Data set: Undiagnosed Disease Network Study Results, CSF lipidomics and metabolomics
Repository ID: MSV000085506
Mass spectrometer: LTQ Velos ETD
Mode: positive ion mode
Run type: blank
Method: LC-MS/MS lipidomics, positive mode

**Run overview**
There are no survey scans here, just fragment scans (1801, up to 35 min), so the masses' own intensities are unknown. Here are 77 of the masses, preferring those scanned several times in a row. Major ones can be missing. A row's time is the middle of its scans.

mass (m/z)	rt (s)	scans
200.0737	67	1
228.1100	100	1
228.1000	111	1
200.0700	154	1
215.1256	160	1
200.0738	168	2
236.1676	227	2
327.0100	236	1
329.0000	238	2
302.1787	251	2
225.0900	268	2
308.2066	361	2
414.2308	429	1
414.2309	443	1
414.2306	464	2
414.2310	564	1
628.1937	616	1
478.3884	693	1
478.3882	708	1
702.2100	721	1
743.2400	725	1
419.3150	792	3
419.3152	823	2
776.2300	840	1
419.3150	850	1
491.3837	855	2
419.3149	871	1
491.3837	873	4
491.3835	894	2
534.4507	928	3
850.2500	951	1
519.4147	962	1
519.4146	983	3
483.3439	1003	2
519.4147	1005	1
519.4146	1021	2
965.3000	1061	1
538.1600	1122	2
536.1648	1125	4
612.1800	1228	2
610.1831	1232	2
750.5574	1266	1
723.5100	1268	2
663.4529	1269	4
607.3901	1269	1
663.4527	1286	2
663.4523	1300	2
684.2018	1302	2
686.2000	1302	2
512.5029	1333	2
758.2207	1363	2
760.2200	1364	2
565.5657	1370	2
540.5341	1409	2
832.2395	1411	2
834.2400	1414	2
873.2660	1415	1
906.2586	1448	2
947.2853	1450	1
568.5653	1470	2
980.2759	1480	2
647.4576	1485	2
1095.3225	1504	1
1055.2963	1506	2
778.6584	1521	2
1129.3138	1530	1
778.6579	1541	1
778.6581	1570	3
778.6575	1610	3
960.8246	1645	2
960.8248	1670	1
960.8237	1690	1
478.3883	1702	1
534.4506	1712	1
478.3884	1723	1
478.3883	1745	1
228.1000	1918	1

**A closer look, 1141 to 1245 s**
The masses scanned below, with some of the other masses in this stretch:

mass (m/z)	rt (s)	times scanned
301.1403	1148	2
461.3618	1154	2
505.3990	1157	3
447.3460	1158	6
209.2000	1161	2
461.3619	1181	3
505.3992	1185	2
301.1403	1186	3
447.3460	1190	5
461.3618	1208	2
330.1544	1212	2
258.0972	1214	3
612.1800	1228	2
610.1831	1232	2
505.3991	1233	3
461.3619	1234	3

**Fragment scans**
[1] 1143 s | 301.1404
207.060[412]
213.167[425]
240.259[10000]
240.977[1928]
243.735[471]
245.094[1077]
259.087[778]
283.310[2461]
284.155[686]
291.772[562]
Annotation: Ion formula C16H22NaO4+; adduct and structure open. This ion alone may not settle the call.

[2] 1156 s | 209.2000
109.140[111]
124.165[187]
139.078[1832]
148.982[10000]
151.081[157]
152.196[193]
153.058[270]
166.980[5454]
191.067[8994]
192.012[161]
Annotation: Ion formula probably C13H25N2+. This scan alone may not settle the call. Much of the strong signal is not assigned to this ion.

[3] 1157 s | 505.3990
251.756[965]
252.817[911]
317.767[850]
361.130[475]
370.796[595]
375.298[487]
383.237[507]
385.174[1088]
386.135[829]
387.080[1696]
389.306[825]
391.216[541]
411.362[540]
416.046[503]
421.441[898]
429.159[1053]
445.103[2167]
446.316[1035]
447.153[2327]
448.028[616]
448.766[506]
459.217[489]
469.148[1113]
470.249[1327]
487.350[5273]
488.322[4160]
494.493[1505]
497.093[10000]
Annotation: Ion formula probably C30H53N2O4+. This scan alone may not settle the call. Much of the strong signal is not assigned to this ion.

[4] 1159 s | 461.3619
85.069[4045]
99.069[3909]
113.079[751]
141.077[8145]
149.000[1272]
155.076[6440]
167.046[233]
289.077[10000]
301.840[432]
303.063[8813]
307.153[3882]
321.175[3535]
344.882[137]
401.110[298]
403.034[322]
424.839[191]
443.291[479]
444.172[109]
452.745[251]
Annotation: Ion formula C29H49O4+; adduct and structure open. This scan alone may not settle the call. Much of the strong signal is not assigned to this ion.

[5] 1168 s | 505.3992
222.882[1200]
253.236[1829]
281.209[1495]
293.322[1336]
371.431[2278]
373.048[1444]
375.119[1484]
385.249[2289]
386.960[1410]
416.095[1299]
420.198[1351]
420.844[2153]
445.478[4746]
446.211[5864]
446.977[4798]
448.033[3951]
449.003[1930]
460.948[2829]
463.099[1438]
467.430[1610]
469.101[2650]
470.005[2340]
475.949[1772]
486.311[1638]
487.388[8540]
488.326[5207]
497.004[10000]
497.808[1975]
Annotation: Ion formula probably C30H53N2O4+. This scan alone may not settle the call. Much of the strong signal is not assigned to this ion.

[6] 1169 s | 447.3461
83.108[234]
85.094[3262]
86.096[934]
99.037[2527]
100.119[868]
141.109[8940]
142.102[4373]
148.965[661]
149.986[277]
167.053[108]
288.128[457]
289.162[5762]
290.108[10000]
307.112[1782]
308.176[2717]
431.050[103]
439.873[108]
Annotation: Ion formula probably C28H47O4+. This scan alone may not settle the call. Much of the strong signal is not assigned to this ion.

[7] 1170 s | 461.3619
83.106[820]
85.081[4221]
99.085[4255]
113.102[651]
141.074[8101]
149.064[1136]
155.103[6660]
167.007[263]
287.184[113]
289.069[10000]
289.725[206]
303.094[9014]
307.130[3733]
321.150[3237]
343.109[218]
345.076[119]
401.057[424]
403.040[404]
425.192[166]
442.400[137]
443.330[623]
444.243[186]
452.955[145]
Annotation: Ion formula C29H49O4+; adduct and structure open. This scan alone may not settle the call. Much of the strong signal is not assigned to this ion.

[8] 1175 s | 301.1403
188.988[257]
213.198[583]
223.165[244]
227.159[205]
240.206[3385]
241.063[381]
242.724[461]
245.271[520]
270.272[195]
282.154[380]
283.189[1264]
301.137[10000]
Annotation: Ion formula C16H22NaO4+; adduct and structure open. This ion alone may not settle the call.

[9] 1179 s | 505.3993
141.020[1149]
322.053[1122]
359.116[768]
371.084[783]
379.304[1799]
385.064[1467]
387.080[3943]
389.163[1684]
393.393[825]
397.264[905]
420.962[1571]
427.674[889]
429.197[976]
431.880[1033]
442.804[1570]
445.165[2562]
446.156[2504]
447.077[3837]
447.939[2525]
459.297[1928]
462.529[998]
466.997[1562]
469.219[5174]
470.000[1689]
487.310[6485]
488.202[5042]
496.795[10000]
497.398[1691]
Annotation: Ion formula probably C30H53N2O4+. This scan alone may not settle the call. Much of the strong signal is not assigned to this ion.

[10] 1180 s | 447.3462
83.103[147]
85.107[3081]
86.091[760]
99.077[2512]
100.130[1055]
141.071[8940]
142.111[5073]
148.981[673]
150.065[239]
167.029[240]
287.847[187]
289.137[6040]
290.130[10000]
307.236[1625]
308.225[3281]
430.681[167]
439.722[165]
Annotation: Ion formula probably C28H47O4+. This scan alone may not settle the call. Much of the strong signal is not assigned to this ion.

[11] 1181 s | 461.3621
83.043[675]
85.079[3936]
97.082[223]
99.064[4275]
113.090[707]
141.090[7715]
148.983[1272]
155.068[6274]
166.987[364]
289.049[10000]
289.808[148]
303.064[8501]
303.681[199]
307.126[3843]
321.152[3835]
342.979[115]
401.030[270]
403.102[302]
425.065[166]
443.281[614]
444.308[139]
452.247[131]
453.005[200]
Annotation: Ion formula C29H49O4+; adduct and structure open. This scan alone may not settle the call. Much of the strong signal is not assigned to this ion.

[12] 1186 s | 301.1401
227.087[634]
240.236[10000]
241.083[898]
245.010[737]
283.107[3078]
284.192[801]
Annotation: Ion formula probably C16H22NaO4+. This ion alone may not settle the call.

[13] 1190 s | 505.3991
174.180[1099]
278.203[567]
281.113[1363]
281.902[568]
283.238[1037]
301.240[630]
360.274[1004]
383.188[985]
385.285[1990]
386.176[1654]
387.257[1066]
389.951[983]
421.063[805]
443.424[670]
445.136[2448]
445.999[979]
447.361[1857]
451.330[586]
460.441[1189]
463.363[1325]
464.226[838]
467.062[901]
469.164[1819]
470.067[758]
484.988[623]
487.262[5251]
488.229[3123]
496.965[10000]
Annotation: Ion formula probably C30H53N2O4+. This scan alone may not settle the call. Much of the strong signal is not assigned to this ion.

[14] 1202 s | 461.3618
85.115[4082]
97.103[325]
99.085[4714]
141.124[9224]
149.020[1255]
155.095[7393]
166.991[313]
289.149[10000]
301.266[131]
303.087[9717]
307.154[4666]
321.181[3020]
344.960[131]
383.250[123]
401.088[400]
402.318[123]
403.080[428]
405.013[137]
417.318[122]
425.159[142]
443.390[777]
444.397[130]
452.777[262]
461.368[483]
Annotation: Ion formula C29H49O4+; adduct and structure open. This scan alone may not settle the call. Much of the strong signal is not assigned to this ion.

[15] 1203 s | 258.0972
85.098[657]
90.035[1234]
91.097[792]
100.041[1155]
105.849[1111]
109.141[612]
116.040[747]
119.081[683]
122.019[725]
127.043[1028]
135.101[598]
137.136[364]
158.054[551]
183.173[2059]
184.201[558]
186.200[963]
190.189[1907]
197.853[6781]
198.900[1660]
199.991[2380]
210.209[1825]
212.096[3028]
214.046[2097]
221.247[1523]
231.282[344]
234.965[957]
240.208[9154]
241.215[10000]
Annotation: Low-mass fragments fit 119.081 C4H11N2O2+, 100.041 C4H6NO2+, 90.035 C6H4N+. No formula scored well. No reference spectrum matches.

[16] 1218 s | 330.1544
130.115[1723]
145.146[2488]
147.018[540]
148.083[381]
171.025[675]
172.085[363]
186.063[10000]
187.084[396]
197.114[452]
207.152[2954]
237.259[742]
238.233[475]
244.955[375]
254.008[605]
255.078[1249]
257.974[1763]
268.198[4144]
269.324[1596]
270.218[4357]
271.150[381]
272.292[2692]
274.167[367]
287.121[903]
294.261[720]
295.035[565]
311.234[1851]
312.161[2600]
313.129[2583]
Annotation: Mass differences fit NH3 to 313.129. Low-mass fragments fit 145.146 C6H17N4+. No formula scored well. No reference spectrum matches.

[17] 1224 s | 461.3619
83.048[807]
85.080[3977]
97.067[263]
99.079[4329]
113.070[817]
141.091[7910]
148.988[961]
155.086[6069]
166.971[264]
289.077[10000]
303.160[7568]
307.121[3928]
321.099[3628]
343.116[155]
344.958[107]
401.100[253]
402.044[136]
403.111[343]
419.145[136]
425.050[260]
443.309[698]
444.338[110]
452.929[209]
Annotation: Ion formula C29H49O4+; adduct and structure open. This scan alone may not settle the call. Much of the strong signal is not assigned to this ion.

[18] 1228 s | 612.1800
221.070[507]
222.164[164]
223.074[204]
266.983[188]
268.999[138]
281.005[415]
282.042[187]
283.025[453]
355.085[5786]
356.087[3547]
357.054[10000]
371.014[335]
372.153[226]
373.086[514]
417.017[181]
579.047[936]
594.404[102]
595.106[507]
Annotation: Reads as siloxane background ion. This scan alone may not settle the call. (p = 0.93)

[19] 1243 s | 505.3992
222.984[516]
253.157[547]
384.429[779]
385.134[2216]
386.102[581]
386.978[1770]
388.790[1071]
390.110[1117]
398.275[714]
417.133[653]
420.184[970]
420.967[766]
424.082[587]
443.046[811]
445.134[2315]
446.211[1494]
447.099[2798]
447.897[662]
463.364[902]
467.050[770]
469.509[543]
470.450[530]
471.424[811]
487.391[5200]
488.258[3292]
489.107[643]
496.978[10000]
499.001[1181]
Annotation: Ion formula probably C30H53N2O4+. This scan alone may not settle the call. Much of the strong signal is not assigned to this ion.

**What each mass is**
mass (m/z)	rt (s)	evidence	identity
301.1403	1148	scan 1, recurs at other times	probably C16H22NaO4+ (perhaps background, or a peak's tail)
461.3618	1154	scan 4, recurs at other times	probably C29H49O4+ (the spectrum may be mixed) (perhaps background, or a peak's tail)
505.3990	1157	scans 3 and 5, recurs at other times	tentatively C30H53N2O4+ (the spectrum may be mixed) (perhaps background, or a peak's tail)
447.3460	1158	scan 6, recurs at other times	tentatively C28H47O4+ (the spectrum may be mixed) (perhaps background, or a peak's tail)
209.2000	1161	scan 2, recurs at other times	tentatively C13H25N2+ (the spectrum may be mixed) (perhaps background, or a peak's tail)
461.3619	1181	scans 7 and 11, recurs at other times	probably C29H49O4+ (the spectrum may be mixed) (perhaps background, or a peak's tail)
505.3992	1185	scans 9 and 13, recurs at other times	tentatively C30H53N2O4+ (the spectrum may be mixed) (perhaps background, or a peak's tail)
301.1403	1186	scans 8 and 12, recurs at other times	probably C16H22NaO4+ (perhaps background, or a peak's tail)
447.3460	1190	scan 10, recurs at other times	tentatively C28H47O4+ (the spectrum may be mixed) (perhaps background, or a peak's tail)
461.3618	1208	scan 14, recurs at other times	probably C29H49O4+ (the spectrum may be mixed) (perhaps background, or a peak's tail)
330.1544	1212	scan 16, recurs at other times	unlabelled (perhaps background, or a peak's tail)
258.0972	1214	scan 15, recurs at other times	unlabelled (perhaps background, or a peak's tail)
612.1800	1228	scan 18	probably a siloxane background ion
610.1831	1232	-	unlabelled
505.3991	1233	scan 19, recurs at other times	tentatively C30H53N2O4+ (the spectrum may be mixed) (perhaps background, or a peak's tail)
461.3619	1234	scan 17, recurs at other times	probably C29H49O4+ (the spectrum may be mixed) (perhaps background, or a peak's tail)